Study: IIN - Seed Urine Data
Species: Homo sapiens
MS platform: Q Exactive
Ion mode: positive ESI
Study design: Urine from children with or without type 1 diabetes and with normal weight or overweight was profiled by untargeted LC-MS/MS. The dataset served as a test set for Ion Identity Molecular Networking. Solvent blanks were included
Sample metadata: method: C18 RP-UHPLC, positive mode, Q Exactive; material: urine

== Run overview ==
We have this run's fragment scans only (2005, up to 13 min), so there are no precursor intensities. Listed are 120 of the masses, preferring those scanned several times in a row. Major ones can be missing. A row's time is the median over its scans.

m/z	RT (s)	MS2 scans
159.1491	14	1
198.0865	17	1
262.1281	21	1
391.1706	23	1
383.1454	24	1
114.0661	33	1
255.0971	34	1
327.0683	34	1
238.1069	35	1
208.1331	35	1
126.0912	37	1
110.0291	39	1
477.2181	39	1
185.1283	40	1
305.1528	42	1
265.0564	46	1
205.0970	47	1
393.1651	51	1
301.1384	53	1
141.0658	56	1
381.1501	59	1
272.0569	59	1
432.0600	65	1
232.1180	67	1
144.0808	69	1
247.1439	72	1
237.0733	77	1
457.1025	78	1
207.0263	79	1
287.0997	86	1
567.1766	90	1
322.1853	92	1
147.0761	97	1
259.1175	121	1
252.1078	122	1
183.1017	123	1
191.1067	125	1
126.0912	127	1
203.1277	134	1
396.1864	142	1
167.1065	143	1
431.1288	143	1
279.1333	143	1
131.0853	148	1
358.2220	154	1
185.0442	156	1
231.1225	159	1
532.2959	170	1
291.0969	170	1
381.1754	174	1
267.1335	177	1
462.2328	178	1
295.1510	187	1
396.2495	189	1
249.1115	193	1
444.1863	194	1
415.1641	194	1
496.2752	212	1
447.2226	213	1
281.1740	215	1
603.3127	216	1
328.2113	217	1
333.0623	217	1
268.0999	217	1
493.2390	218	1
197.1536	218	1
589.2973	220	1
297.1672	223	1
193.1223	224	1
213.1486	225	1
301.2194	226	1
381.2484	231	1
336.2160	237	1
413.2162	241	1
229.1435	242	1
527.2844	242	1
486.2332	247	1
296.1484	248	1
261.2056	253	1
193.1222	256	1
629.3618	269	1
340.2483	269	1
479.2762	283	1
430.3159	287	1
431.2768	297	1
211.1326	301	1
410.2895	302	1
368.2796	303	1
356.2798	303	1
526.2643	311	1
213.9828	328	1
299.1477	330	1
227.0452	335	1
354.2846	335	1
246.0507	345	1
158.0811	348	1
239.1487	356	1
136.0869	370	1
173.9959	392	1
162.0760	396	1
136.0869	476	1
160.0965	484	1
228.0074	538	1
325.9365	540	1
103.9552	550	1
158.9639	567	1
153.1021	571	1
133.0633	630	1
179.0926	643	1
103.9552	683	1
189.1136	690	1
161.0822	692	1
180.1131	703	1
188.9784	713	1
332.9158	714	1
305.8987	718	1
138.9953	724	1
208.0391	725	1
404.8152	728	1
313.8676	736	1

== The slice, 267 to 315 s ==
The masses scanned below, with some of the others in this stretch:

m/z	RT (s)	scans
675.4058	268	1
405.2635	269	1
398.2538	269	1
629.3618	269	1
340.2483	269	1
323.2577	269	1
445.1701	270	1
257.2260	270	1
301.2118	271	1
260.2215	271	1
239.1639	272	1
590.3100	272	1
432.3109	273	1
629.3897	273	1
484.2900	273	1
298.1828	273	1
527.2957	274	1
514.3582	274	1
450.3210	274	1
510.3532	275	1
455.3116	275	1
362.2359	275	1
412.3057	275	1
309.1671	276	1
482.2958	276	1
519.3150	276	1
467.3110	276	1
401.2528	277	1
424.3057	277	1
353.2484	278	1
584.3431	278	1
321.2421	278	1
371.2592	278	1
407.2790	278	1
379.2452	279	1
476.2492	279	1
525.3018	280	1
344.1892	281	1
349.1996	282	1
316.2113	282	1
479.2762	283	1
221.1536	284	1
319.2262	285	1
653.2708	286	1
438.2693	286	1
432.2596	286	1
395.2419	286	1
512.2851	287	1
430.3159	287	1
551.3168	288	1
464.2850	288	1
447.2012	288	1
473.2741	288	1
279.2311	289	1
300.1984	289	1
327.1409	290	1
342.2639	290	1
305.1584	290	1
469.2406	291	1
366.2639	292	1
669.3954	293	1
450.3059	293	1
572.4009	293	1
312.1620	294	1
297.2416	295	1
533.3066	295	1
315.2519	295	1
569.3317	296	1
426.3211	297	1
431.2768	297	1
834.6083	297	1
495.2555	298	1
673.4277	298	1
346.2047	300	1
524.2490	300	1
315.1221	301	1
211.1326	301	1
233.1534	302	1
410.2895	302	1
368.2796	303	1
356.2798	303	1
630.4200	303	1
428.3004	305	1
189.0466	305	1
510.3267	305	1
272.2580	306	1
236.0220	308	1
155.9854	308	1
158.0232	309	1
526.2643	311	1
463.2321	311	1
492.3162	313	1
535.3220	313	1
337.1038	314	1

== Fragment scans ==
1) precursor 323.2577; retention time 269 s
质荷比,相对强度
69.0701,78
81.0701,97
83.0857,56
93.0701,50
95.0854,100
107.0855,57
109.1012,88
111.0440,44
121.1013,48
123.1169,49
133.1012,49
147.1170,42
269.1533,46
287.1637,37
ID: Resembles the [M+H]+ spectrum of FA 20:4 (m/z 305.2475); the precursor differs by +H2O. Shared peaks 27, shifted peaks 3. Ion formula C20H35O3+. Treat the relationship as a lead only.
Peaks: 69.0701 = C5H9+; 81.0701 = C6H9+; 83.0857 = C6H11+; 93.0701 = C7H9+; 95.0854 = C7H11+; 107.0855 = C8H11+; 109.1012 = C8H13+; 121.1013 = C9H13+; 123.1169 = C9H15+; 133.1012 = C10H13+ (loss of C10H22O3); 147.1170 = C11H15+ (loss of C9H20O3)

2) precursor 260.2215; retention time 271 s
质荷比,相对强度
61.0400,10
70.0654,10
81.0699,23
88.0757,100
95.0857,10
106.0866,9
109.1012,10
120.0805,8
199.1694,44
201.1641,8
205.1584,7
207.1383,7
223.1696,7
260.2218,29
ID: Likely formula C14H29NO3 ([M+H]+, ion C14H30NO3+). Class: Fatty Acyls.
Peaks: 70.0654 = C4H8N+ (loss of C10H22O3); 81.0699 = C6H9+; 88.0757 = C4H10NO+ (loss of C10H20O2); 95.0857 = C7H11+; 106.0866 = C4H12NO2+ (loss of C10H18O); 109.1012 = C8H13+; 120.0805 = C8H10N+; 199.1694 = C12H23O2+ (loss of C2H7NO); 260.2218 = C14H30NO3+ (precursor)
Chance of each structure for C14H29NO3 [M+H]+: N,N-bis(2-hydroxyethyl)decanamide, CCCCCCCCCC(=O)N(CCO)CCO 0.37; 2-(2-hydroxyethylamino)ethyl decanoate, CCCCCCCCCC(=O)OCCNCCO 0.08; something else 0.55

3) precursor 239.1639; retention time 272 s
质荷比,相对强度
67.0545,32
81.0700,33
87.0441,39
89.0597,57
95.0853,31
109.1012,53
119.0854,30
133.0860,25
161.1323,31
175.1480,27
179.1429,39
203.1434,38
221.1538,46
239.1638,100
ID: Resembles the [M+H-H2O]+ spectrum of 5-hydroxyculmorin (CC1(C)C(O)CCC2(C)C3C(O)CC2(C)C(O)C31, m/z 237.1849); the precursor differs by +O -CH2. (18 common, 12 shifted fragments) That gives C14H23O3+. The link is tentative.
Peaks: 67.0545 = C5H7+ (loss of C9H16O3); 81.0700 = C6H9+ (loss of C8H14O3); 87.0441 = C4H7O2+ (loss of C10H16O); 95.0853 = C7H11+ (loss of C7H12O3); 109.1012 = C8H13+ (loss of C6H10O3); 119.0854 = C9H11+ (loss of C5H12O3); 161.1323 = C12H17+ (loss of C2H6O3); 175.1480 = C13H19+ (loss of CH2O2 + H2O); 179.1429 = C12H19O+ (loss of C2H4O2); 203.1434 = C14H19O+ (loss of 2 H2O); 221.1538 = C14H21O2+ (loss of H2O); 239.1638 = C14H23O3+ (precursor)

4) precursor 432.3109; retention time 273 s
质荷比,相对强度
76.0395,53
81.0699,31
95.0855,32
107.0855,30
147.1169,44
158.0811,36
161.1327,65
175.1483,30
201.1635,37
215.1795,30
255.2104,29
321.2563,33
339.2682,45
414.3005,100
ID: Ion formula C26H42NO4+; adduct and structure open.
Peaks: 76.0395 = C2H6NO2+; 81.0699 = C6H9+; 95.0855 = C7H11+; 107.0855 = C8H11+; 147.1169 = C11H15+; 158.0811 = C7H12NO3+; 161.1327 = C12H17+; 175.1483 = C13H19+; 201.1635 = C15H21+; 215.1795 = C16H23+; 255.2104 = C19H27+ (loss of C7H15NO4); 339.2682 = C24H35O+ (loss of C2H7NO3); 414.3005 = C26H40NO3+ (loss of H2O)

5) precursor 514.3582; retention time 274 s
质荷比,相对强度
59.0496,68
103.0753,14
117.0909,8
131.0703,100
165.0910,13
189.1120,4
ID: Likely formula C24H48O10 ([M+NH4]+, ion C24H52NO10+).
Peaks: 59.0496 = C3H7O+; 103.0753 = C5H11O2+; 117.0909 = C6H13O2+; 131.0703 = C6H11O3+; 165.0910 = C10H13O2+; 189.1120 = C9H17O4+
Chance of each structure for C24H48O10 [M+NH4]+: CC(O)COC(C)COC(C)COC(C)COC(C)COC(C)COC(C)COC(C)C(=O)O (in silico) 0.16; CC(O)COC(C)COC(C)COC(C)C(=O)OC(C)COC(C)COC(C)COC(C)CO 0.08; CC(O)COC(C)COC(C)COC(C)COC(C)COC(C)COC(C)COCCC(=O)O 0.04; something else 0.72

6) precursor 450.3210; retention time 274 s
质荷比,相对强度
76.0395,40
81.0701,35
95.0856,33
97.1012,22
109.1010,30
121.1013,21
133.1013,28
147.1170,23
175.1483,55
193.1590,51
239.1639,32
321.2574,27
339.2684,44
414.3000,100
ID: Tentative: Glycoursodeoxycholic acid (C26H43NO5, [M+H]+), CC(CCC(=O)NCC(=O)O)C1CCC2C3C(O)CC4CC(O)CCC4(C)C3CCC12C, or a close isomer.
Peaks: 76.0395 = C2H6NO2+; 81.0701 = C6H9+; 95.0856 = C7H11+; 109.1010 = C8H13+; 121.1013 = C9H13+; 133.1013 = C10H13+; 147.1170 = C11H15+; 175.1483 = C13H19+; 321.2574 = C24H33+; 339.2684 = C24H35O+; 414.3000 = C26H40NO3+ (loss of 2 H2O)

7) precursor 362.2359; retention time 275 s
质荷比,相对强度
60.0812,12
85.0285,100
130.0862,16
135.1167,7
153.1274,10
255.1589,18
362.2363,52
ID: Best ion formula, uncertain: C18H36NO4S+.
Peaks: 60.0812 = C3H10N+; 85.0285 = C4H5O2+; 130.0862 = C6H12NO2+; 135.1167 = C10H15+; 153.1274 = C10H17O+; 255.1589 = C14H23O4+; 362.2363 = C18H36NO4S+ (precursor)
Chance of each structure for C18H36NO4S [M]+: C[N+](C)(C)CC(CC(=O)O)OC(=O)CCCCCCCCCCS (in silico) 0.08; CSCCCCCCCCCC(=O)OC(CC(=O)O)C[N+](C)(C)C (in silico) 0.08; something else 0.84

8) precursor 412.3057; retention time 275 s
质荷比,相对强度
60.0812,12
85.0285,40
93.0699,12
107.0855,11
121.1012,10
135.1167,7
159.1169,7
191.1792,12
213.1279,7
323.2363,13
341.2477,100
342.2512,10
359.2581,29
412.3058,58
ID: Ion formula C23H42NO5+; adduct and structure open.
Peaks: 85.0285 = C4H5O2+; 93.0699 = C7H9+; 107.0855 = C8H11+; 121.1012 = C9H13+; 135.1167 = C10H15+; 159.1169 = C12H15+; 191.1792 = C14H23+; 213.1279 = C15H17O+; 323.2363 = C23H31O+; 341.2477 = C23H33O2+; 359.2581 = C23H35O3+ (loss of 2 H2O + NH3); 412.3058 = C23H42NO5+ (precursor)

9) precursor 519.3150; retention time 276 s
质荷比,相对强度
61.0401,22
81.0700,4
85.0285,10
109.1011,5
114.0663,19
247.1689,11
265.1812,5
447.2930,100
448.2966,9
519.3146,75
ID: Appears at about the same time as scan 5, and together they fit one molecule, C24H48O10, as [M+NH4]+ there and [M+Na]+ here. Without that clue: Fragments with one fitting formula: 114.0663 C4H8N3O+, 85.0285 C4H5O2+.

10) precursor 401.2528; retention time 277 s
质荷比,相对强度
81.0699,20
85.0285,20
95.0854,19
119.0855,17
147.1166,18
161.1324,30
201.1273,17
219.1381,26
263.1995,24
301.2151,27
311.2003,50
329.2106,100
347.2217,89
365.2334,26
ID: Likely formula C21H36O7 ([M+H]+, ion C21H37O7+).
Peaks: 81.0699 = C6H9+; 85.0285 = C4H5O2+; 95.0854 = C7H11+; 119.0855 = C9H11+; 147.1166 = C11H15+; 161.1324 = C12H17+; 201.1273 = C14H17O+; 219.1381 = C14H19O2+; 311.2003 = C21H27O2+; 329.2106 = C21H29O3+; 347.2217 = C21H31O4+ (loss of 3 H2O); 365.2334 = C21H33O5+ (loss of 2 H2O)

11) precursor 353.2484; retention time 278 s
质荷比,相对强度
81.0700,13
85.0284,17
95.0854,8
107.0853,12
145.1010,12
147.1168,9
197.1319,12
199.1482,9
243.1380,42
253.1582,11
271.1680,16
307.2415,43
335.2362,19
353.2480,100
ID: Ion formula C24H33O2+; adduct and structure open.
Peaks: 81.0700 = C6H9+; 85.0284 = C4H5O2+; 95.0854 = C7H11+; 107.0853 = C8H11+; 145.1010 = C11H13+; 147.1168 = C11H15+; 197.1319 = C15H17+ (loss of C9H16O2); 199.1482 = C15H19+ (loss of C9H14O2); 243.1380 = C16H19O2+ (loss of C8H14); 253.1582 = C18H21O+ (loss of C6H12O); 307.2415 = C23H31+ (loss of CH2O2); 335.2362 = C24H31O+ (loss of H2O); 353.2480 = C24H33O2+ (precursor)

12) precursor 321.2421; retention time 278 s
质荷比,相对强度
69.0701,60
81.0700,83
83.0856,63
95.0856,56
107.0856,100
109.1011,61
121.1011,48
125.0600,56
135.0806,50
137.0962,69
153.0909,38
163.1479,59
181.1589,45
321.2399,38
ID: Level 3: related to FA 18:4, with +C2H4O (+44.0262 Da). (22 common, 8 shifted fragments) That gives C20H32O3 ([M+H]+). The formula is firmer than the structure.
Peaks: 69.0701 = C5H9+; 81.0700 = C6H9+; 83.0856 = C6H11+; 95.0856 = C7H11+; 107.0856 = C8H11+; 109.1011 = C8H13+; 121.1011 = C9H13+; 125.0600 = C7H9O2+ (loss of C13H24O); 135.0806 = C9H11O+ (loss of C11H22O2); 137.0962 = C9H13O+ (loss of C11H20O2); 153.0909 = C9H13O2+ (loss of C11H20O); 163.1479 = C12H19+ (loss of C8H14O3); 321.2399 = C20H33O3+ (precursor)

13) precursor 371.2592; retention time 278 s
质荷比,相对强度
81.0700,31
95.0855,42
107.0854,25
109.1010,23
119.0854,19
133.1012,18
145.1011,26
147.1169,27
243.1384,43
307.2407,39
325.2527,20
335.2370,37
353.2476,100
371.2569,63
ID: Ion formula C24H35O3+; adduct and structure open. Class: Steroids and steroid derivatives.
Peaks: 81.0700 = C6H9+; 95.0855 = C7H11+; 107.0854 = C8H11+; 109.1010 = C8H13+; 119.0854 = C9H11+; 133.1012 = C10H13+; 145.1011 = C11H13+; 147.1169 = C11H15+; 243.1384 = C16H19O2+ (loss of C8H16O); 325.2527 = C23H33O+ (loss of CH2O2); 335.2370 = C24H31O+ (loss of 2 H2O); 353.2476 = C24H33O2+ (loss of H2O); 371.2569 = C24H35O3+ (precursor)

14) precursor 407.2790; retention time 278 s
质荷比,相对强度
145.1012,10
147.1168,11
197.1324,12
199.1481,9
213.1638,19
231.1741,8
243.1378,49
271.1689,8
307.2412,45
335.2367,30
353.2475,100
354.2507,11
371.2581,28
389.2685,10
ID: [M+H]+ of 3-alpha-7-beta-12-keto (C24H38O5); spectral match. CC(CCC(=O)O)C1CCC2C3C(O)CC4CC(O)CCC4(C)C3CC(=O)C12C.
Peaks: 145.1012 = C11H13+; 147.1168 = C11H15+; 197.1324 = C15H17+; 199.1481 = C15H19+; 213.1638 = C16H21+ (loss of C8H18O5); 231.1741 = C16H23O+ (loss of C8H16O4); 307.2412 = C23H31+; 335.2367 = C24H31O+; 353.2475 = C24H33O2+ (loss of 3 H2O); 371.2581 = C24H35O3+ (loss of 2 H2O); 389.2685 = C24H37O4+ (loss of H2O)

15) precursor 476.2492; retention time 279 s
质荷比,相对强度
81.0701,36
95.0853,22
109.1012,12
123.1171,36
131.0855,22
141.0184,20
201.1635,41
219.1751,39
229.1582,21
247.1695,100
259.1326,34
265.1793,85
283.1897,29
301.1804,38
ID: Likely formula C22H34O10 ([M+NH4]+, ion C22H38NO10+).
Peaks: 81.0701 = C6H9+; 95.0853 = C7H11+; 109.1012 = C8H13+; 123.1171 = C9H15+; 131.0855 = C10H11+; 141.0184 = C6H5O4+; 201.1635 = C15H21+; 219.1751 = C15H23O+; 229.1582 = C16H21O+; 247.1695 = C16H23O2+; 259.1326 = C16H19O3+; 265.1793 = C16H25O3+; 283.1897 = C16H27O4+ (loss of C6H11NO6); 301.1804 = C19H25O3+

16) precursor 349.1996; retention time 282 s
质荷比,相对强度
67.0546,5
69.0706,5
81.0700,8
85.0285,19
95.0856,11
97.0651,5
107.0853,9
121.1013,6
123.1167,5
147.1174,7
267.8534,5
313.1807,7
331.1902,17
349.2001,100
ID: Best ion formula, uncertain: C20H29O5+.
Peaks: 67.0546 = C5H7+; 69.0706 = C5H9+; 81.0700 = C6H9+; 85.0285 = C4H5O2+; 95.0856 = C7H11+; 97.0651 = C6H9O+; 107.0853 = C8H11+; 121.1013 = C9H13+; 123.1167 = C9H15+; 147.1174 = C11H15+; 313.1807 = C20H25O3+ (loss of 2 H2O); 331.1902 = C20H27O4+ (loss of H2O); 349.2001 = C20H29O5+ (precursor)

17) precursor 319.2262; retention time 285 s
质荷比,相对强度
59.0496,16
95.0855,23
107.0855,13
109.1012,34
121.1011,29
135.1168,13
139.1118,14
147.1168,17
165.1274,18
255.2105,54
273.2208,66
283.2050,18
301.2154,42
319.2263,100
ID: Ion formula C20H31O3+; adduct and structure open.
Peaks: 59.0496 = C3H7O+; 95.0855 = C7H11+; 107.0855 = C8H11+; 109.1012 = C8H13+; 121.1011 = C9H13+ (loss of C11H18O3); 135.1168 = C10H15+ (loss of C10H16O3); 139.1118 = C9H15O+ (loss of C11H16O2); 147.1168 = C11H15+ (loss of C9H16O3); 165.1274 = C11H17O+ (loss of C9H14O2); 255.2105 = C19H27+ (loss of CH2O2 + H2O); 273.2208 = C19H29O+ (loss of CH2O2); 283.2050 = C20H27O+ (loss of 2 H2O); 301.2154 = C20H29O2+ (loss of H2O); 319.2263 = C20H31O3+ (precursor)

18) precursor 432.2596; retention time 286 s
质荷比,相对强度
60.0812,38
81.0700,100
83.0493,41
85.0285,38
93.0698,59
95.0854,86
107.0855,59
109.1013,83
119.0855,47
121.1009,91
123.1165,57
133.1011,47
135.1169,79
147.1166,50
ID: Ion formula C21H38NO8+; adduct and structure open.
Peaks: 81.0700 = C6H9+; 83.0493 = C5H7O+; 85.0285 = C4H5O2+; 93.0698 = C7H9+; 95.0854 = C7H11+; 107.0855 = C8H11+; 109.1013 = C8H13+; 119.0855 = C9H11+; 121.1009 = C9H13+; 123.1165 = C9H15+; 133.1011 = C10H13+; 135.1169 = C10H15+; 147.1166 = C11H15+

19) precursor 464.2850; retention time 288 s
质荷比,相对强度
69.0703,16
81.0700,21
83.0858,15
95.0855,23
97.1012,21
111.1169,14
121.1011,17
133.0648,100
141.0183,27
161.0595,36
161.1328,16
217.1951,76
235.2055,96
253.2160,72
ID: Likely formula C22H38O9 ([M+NH4]+, ion C22H42NO9+).
Peaks: 69.0703 = C5H9+; 81.0700 = C6H9+; 83.0858 = C6H11+; 95.0855 = C7H11+; 97.1012 = C7H13+; 111.1169 = C8H15+; 121.1011 = C9H13+; 133.0648 = C9H9O+; 141.0183 = C6H5O4+; 161.0595 = C10H9O2+; 161.1328 = C12H17+; 217.1951 = C16H25+; 235.2055 = C16H27O+; 253.2160 = C16H29O2+

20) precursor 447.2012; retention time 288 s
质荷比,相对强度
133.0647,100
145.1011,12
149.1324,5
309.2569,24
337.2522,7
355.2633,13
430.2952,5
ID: Best ion formula, uncertain: C24H31O8+.
Peaks: 133.0647 = C9H9O+; 145.1011 = C11H13+; 149.1324 = C11H17+

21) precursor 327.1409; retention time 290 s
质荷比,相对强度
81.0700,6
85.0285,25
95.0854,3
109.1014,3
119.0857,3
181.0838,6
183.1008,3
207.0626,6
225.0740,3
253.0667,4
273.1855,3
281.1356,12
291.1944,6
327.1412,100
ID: Likely formula C14H24O7 ([M+Na]+, ion C14H24NaO7+). Class: Carboxylic acids and derivatives.
Peaks: 81.0700 = C6H9+; 85.0285 = C4H5O2+; 95.0854 = C7H11+; 109.1014 = C8H13+; 119.0857 = C9H11+; 181.0838 = C8H14NaO3+ (loss of C6H10O4); 183.1008 = C10H15O3+ (loss of C4H9NaO4); 207.0626 = C9H12NaO4+ (loss of C5H12O3); 225.0740 = C9H14NaO5+ (loss of C5H10O2); 281.1356 = C13H22NaO5+ (loss of CH2O2); 327.1412 = C14H24NaO7+ (precursor)
Chance of each structure for C14H24O7 [M+Na]+: 1,3-Dibutyl citrate, CCCCOC(=O)CC(O)(CC(=O)OCCCC)C(=O)O 0.14; CC(C)COC(=O)CC(O)(CC(=O)OCC(C)C)C(=O)O 0.04; something else 0.82

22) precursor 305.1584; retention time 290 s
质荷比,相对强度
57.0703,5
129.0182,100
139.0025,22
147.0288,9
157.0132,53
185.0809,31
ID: Comes out with scan 21, and together they fit one molecule, C14H24O7, as [M+Na]+ there and [M+H]+ here. [M+H]+ of C14H24O7; a weak lead is 5-butoxy-3-butoxycarbonyl-3-hydroxy-5-oxopentanoic acid, CCCCOC(=O)CC(O)(CC(=O)O)C(=O)OCCCC or something close to it. Class: Carboxylic acids and derivatives.
Peaks: 57.0703 = C4H9+; 129.0182 = C5H5O4+ (loss of C9H20O3); 147.0288 = C5H7O5+ (loss of C9H18O2); 157.0132 = C6H5O5+; 185.0809 = C9H13O4+ (loss of C5H12O3)
Chance of each structure for C14H24O7 [M+H]+: 5-butoxy-3-butoxycarbonyl-3-hydroxy-5-oxopentanoic acid, CCCCOC(=O)CC(O)(CC(=O)O)C(=O)OCCCC 0.36; 1,3-Dibutyl citrate, CCCCOC(=O)CC(O)(CC(=O)OCCCC)C(=O)O 0.22; CCCCOC(=O)CC(O)(CC(=O)OCC)C(=O)OCC 0.03; something else 0.39

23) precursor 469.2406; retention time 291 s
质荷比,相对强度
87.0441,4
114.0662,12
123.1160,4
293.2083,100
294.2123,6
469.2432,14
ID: Elutes with scan 19, and the two masses fit one molecule, C22H38O9, as [M+NH4]+ there and [M+Na]+ here. So this ion is probably C22H38NaO9+.
Peaks: 87.0441 = C4H7O2+; 123.1160 = C9H15+; 293.2083 = C16H30NaO3+ (loss of C6H8O6); 469.2432 = C22H38NaO9+ (precursor)

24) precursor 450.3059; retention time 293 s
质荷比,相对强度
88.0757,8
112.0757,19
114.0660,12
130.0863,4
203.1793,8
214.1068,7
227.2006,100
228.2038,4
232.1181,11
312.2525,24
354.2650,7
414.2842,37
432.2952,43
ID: Best ion formula, uncertain: C22H44NO8+.
Peaks: 88.0757 = C4H10NO+; 112.0757 = C6H10NO+; 130.0863 = C6H12NO2+; 203.1793 = C15H23+; 214.1068 = C10H16NO4+; 227.2006 = C14H27O2+; 232.1181 = C10H18NO5+; 312.2525 = C18H34NO3+ (loss of C4H10O5); 354.2650 = C20H36NO4+; 414.2842 = C22H40NO6+ (loss of 2 H2O); 432.2952 = C22H42NO7+ (loss of H2O)

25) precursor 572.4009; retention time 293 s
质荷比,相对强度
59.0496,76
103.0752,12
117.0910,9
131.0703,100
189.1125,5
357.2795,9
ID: Likely formula C27H54O11 ([M+NH4]+, ion C27H58NO11+).
Peaks: 59.0496 = C3H7O+; 103.0752 = C5H11O2+; 117.0910 = C6H13O2+; 131.0703 = C6H11O3+; 189.1125 = C9H17O4+
Chance of each structure for C27H54O11 [M+NH4]+: CC(O)COC(C)COC(C)COC(C)COC(C)COC(C)COC(C)COC(C)COC(C)C(=O)O (in silico) 0.10; CC(O)COC(C)COC(C)COC(C)C(=O)OC(C)COC(C)COC(C)COC(C)COC(C)CO 0.08; CC(O)COC(C)COC(C)COC(C)COC(C)COC(C)COC(C)COC(C)COCCC(=O)O 0.07; something else 0.75

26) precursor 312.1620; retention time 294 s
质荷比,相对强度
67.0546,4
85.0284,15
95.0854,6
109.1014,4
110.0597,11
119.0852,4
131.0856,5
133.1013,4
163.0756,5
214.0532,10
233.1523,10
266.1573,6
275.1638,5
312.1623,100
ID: Best ion formula, uncertain: C16H26NO3S+.
Peaks: 67.0546 = C5H7+; 85.0284 = C4H5O2+; 95.0854 = C7H11+; 109.1014 = C8H13+; 110.0597 = C6H8NO+; 119.0852 = C9H11+ (loss of C7H15NO3S); 131.0856 = C10H11+ (loss of C6H15NO3S); 133.1013 = C10H13+ (loss of C6H13NO3S); 163.0756 = C10H11O2+ (loss of C6H15NOS); 214.0532 = C9H12NO3S+ (loss of C7H14); 266.1573 = C15H24NOS+ (loss of CH2O2); 312.1623 = C16H26NO3S+ (precursor)

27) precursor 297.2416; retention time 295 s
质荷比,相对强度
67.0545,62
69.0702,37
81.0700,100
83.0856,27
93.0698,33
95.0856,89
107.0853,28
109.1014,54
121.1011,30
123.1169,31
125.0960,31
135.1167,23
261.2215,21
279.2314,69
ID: Ion formula C18H33O3+; adduct and structure open.
Peaks: 67.0545 = C5H7+; 69.0702 = C5H9+; 81.0700 = C6H9+; 83.0856 = C6H11+; 93.0698 = C7H9+; 95.0856 = C7H11+; 107.0853 = C8H11+ (loss of C10H22O3); 109.1014 = C8H13+ (loss of C10H20O3); 121.1011 = C9H13+ (loss of C9H20O3); 123.1169 = C9H15+ (loss of C9H18O3); 125.0960 = C8H13O+ (loss of C10H20O2); 135.1167 = C10H15+ (loss of C8H18O3); 261.2215 = C18H29O+ (loss of 2 H2O); 279.2314 = C18H31O2+ (loss of H2O)

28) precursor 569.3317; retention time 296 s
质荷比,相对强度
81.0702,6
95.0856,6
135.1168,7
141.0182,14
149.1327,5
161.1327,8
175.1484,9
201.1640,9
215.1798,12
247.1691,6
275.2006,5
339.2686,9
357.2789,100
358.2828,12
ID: C30H48O10, seen as [M+H]+. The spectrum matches 23-carboxy-7-hydroxy-24-norcholan-3-yl b-D-glucopyranosiduronic acid, CC(CCC(=O)O)C1CCC2C3C(O)CC4CC(OC5OC(C(=O)O)C(O)C(O)C5O)CCC4(C)C3CCC12C (MSI level 2). Could also be CC(CCC(=O)O)C1CCC2C3CCC4CC(OC5OC(C(=O)O)C(O)C(O)C5O)CCC4(C)C3CC(O)C12C. Class: Steroids and steroid derivatives.
Peaks: 135.1168 = C10H15+; 141.0182 = C6H5O4+; 149.1327 = C11H17+; 161.1327 = C12H17+; 175.1484 = C13H19+; 201.1640 = C15H21+; 215.1798 = C16H23+; 247.1691 = C16H23O2+; 275.2006 = C18H27O2+; 339.2686 = C24H35O+; 357.2789 = C24H37O2+

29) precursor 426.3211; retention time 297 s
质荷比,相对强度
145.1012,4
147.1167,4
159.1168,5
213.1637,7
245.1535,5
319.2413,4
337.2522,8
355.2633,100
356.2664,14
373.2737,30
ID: [M+NH4]+ of cholic acid (C24H40O5); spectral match. CC12C(O)CC3C(C(O)CC4CC(O)CCC43C)C1CCC2C(C)CCC(=O)O.
Peaks: 145.1012 = C11H13+; 147.1167 = C11H15+; 159.1168 = C12H15+; 213.1637 = C16H21+; 337.2522 = C24H33O+; 355.2633 = C24H35O2+; 373.2737 = C24H37O3+ (loss of 2 H2O + NH3)

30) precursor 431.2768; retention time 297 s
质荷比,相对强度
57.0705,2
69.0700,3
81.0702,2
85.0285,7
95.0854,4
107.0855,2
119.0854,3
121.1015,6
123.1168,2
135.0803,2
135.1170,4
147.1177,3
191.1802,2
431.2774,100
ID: Elutes with scan 29, and the two masses fit one molecule, C24H40O5, as [M+NH4]+ there and [M+Na]+ here. So this ion is probably C24H40NaO5+.
Peaks: 57.0705 = C4H9+; 69.0700 = C5H9+; 81.0702 = C6H9+; 85.0285 = C4H5O2+; 95.0854 = C7H11+; 107.0855 = C8H11+; 119.0854 = C9H11+; 121.1015 = C9H13+; 123.1168 = C9H15+; 135.0803 = C9H11O+; 135.1170 = C10H15+; 147.1177 = C11H15+; 191.1802 = C14H23+; 431.2774 = C24H40NaO5+ (precursor)

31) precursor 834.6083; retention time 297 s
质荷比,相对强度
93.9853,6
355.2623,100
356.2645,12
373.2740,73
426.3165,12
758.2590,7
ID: Appears at about the same time as scan 29, and together they fit one molecule, C24H40O5, as [M+NH4]+ there and [2M+NH4]+ here. That would make the ion C48H84NO10+.
Peaks: 355.2623 = C24H35O2+; 373.2740 = C24H37O3+; 426.3165 = C31H40N+

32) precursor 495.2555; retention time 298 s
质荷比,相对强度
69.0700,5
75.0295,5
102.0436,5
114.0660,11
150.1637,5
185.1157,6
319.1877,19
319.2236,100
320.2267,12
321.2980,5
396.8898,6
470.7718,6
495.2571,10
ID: Likely formula C24H40O9 ([M+Na]+, ion C24H40NaO9+).
Peaks: 69.0700 = C5H9+; 185.1157 = C8H18NaO3+; 319.1877 = C17H28NaO4+ (loss of C7H12O5); 319.2236 = C18H32NaO3+ (loss of C6H8O6); 495.2571 = C24H40NaO9+ (precursor)

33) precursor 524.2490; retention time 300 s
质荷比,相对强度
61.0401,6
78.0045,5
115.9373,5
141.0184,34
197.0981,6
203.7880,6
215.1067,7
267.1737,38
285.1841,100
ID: Likely formula C26H34O10 ([M+NH4]+, ion C26H38NO10+).
Peaks: 141.0184 = C6H5O4+; 215.1067 = C14H15O2+; 267.1737 = C19H23O+; 285.1841 = C19H25O2+

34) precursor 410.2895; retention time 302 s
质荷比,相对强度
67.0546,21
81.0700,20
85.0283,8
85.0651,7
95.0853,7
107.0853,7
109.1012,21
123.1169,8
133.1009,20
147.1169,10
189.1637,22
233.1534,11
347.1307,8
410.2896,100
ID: Ion formula C23H40NO5+; adduct and structure open.
Peaks: 67.0546 = C5H7+; 81.0700 = C6H9+; 85.0283 = C4H5O2+; 85.0651 = C5H9O+; 95.0853 = C7H11+; 107.0853 = C8H11+; 109.1012 = C8H13+; 123.1169 = C9H15+; 133.1009 = C10H13+; 147.1169 = C11H15+; 189.1637 = C14H21+; 233.1534 = C15H21O2+ (loss of C8H19NO3); 410.2896 = C23H40NO5+ (precursor)

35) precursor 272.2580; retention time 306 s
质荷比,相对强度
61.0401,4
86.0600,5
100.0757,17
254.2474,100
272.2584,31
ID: Likely formula C16H33NO2 ([M+H]+, ion C16H34NO2+).
Peaks: 86.0600 = C4H8NO+ (loss of C12H26O); 100.0757 = C5H10NO+ (loss of C11H24O); 254.2474 = C16H32NO+ (loss of H2O); 272.2584 = C16H34NO2+ (precursor)
Chance of each structure for C16H33NO2 [M+H]+: CCCCCCCCCCCCN1CCOC(O)C1 (in silico) 0.11; something else 0.89

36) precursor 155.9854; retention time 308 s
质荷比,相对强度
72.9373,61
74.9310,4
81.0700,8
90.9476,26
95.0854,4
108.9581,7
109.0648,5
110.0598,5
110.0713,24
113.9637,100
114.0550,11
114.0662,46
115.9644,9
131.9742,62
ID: Likely iron adduct ion: FeC3H6N3O+.

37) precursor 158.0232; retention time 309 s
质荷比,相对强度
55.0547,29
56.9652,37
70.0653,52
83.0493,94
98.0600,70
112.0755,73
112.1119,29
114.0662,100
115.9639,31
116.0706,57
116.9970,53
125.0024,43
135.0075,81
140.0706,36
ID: Fragments with one fitting formula: 83.0493 C5H7O+.

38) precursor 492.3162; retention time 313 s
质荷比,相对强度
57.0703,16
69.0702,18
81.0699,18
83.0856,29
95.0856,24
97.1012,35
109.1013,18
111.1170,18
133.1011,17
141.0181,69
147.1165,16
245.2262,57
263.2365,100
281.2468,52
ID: Likely formula C24H42O9 ([M+NH4]+, ion C24H46NO9+). Class: Fatty Acyls.
Peaks: 57.0703 = C4H9+; 69.0702 = C5H9+; 81.0699 = C6H9+; 83.0856 = C6H11+; 95.0856 = C7H11+; 97.1012 = C7H13+; 109.1013 = C8H13+; 111.1170 = C8H15+; 133.1011 = C10H13+; 141.0181 = C6H5O4+; 147.1165 = C11H15+; 245.2262 = C18H29+; 263.2365 = C18H31O+; 281.2468 = C18H33O2+
Chance of each structure for C24H42O9 [M+NH4]+: CCCCCCC(CC=CCCCCCCCC(=O)O)OC1OC(C(=O)O)C(O)C(O)C1O (in silico) 0.08; CCCCCCCCC=CC(CCCCCCC(=O)O)OC1OC(C(=O)O)C(O)C(O)C1O (in silico) 0.03; something else 0.89

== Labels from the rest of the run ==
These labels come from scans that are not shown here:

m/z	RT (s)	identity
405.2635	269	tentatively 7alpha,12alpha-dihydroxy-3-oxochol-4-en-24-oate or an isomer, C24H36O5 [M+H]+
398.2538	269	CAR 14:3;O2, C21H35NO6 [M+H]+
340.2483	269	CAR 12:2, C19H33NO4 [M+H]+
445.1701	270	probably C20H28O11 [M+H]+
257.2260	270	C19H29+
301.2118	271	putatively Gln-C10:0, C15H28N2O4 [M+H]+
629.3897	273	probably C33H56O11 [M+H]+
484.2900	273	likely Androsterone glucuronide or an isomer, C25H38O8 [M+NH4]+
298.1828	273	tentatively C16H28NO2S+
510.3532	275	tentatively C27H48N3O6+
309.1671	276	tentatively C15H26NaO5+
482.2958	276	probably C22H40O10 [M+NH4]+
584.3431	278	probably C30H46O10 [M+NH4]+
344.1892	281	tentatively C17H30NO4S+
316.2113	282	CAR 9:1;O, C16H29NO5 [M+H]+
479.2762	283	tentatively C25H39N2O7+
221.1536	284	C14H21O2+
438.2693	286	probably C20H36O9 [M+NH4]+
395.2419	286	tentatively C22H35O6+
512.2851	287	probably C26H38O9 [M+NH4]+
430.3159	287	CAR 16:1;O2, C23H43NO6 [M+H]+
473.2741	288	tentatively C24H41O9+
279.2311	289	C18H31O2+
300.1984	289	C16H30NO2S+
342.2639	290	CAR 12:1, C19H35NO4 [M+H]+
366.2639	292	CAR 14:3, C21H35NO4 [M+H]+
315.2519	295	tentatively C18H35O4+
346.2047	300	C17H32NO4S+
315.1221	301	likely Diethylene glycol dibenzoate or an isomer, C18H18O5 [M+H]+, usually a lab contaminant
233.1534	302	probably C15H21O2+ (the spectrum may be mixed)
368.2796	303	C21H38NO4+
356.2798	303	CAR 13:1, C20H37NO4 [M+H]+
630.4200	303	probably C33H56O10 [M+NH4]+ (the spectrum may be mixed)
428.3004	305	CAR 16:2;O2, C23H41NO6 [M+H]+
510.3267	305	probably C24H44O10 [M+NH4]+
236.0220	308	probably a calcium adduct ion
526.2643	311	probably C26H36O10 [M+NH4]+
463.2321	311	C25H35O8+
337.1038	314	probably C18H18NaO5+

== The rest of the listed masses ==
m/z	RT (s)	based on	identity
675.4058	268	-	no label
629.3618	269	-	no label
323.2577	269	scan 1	C20H35O3+
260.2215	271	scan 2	probably C14H29NO3 [M+H]+
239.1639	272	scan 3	C14H23O3+
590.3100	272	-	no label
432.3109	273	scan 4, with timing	probably [M+H-H2O]+ of the molecule that gives 450.3210 (tentatively Glycoursodeoxycholic acid or an isomer)
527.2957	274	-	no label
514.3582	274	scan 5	probably C24H48O10 [M+NH4]+
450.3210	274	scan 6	tentatively Glycoursodeoxycholic acid or an isomer, C26H43NO5 [M+H]+
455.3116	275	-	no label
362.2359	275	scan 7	tentatively C18H36NO4S+
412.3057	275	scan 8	C23H42NO5+
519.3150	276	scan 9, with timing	probably [M+Na]+ of the molecule that gives 514.3582 (C24H48O10)
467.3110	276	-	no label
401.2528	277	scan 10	probably C21H36O7 [M+H]+
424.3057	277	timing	probably [M+NH4]+ of the molecule that gives 407.2790 (putatively 3-alpha-7-beta-12-keto)
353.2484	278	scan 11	C24H33O2+
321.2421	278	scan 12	probably C20H32O3 [M+H]+
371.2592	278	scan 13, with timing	probably [M+H-2H2O]+ of the molecule that gives 407.2790 (putatively 3-alpha-7-beta-12-keto)
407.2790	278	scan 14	putatively 3-alpha-7-beta-12-keto, C24H38O5 [M+H]+
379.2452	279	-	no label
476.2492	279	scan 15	probably C22H34O10 [M+NH4]+
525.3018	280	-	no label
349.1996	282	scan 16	tentatively C20H29O5+
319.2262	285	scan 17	C20H31O3+
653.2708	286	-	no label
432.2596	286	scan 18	C21H38NO8+
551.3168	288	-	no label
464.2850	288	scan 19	probably C22H38O9 [M+NH4]+
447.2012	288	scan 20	tentatively C24H31O8+
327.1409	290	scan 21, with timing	probably [M+Na]+ of the molecule that gives 305.1584 (C14H24O7)
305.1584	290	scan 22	tentatively 5-butoxy-3-butoxycarbonyl-3-hydroxy-5-oxopentanoic acid or an isomer, C14H24O7 [M+H]+
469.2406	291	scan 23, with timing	probably [M+Na]+ of the molecule that gives 464.2850 (C22H38O9)
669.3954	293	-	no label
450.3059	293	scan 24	tentatively C22H44NO8+
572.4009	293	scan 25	probably C27H54O11 [M+NH4]+
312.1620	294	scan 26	tentatively C16H26NO3S+
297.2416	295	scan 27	C18H33O3+
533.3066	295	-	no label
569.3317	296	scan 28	putatively 23-carboxy-7-hydroxy-24-norcholan-3-yl b-D-glucopyranosiduronic acid or an isomer, C30H48O10 [M+H]+
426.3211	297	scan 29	putatively cholic acid, C24H40O5 [M+NH4]+
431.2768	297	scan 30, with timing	probably [M+Na]+ of the molecule that gives 426.3211 (putatively cholic acid)
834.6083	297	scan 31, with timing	probably [2M+NH4]+ of the molecule that gives 426.3211 (putatively cholic acid)
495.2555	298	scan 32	probably C24H40O9 [M+Na]+
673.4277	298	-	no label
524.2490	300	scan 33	probably C26H34O10 [M+NH4]+
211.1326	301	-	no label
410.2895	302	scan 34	C23H40NO5+
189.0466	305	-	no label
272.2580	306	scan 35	probably C16H33NO2 [M+H]+
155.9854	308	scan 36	probably an iron adduct ion
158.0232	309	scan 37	no label
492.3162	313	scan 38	probably C24H42O9 [M+NH4]+
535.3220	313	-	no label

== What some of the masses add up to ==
- At 274 s, 2 masses probably come from one molecule, C24H48O10: 514.3582 [M+NH4]+ and 519.3150 [M+Na]+.
- At 274 s, 2 masses probably come from one molecule, tentatively Glycoursodeoxycholic acid or an isomer (C26H43NO5): 450.3210 [M+H]+ and 432.3109 [M+H-H2O]+.
- At 278 s, 3 masses probably come from one molecule, putatively 3-alpha-7-beta-12-keto (C24H38O5): 407.2790 [M+H]+, 424.3057 [M+NH4]+ and 371.2592 [M+H-2H2O]+.
- At 288 s, 2 masses probably come from one molecule, C22H38O9: 464.2850 [M+NH4]+ and 469.2406 [M+Na]+.
- At 290 s, 2 masses probably come from one molecule, tentatively 5-butoxy-3-butoxycarbonyl-3-hydroxy-5-oxopentanoic acid or an isomer (C14H24O7): 305.1584 [M+H]+ and 327.1409 [M+Na]+.
- At 297 s, 3 masses probably come from one molecule, putatively cholic acid (C24H40O5): 426.3211 [M+NH4]+, 431.2768 [M+Na]+ and 834.6083 [2M+NH4]+.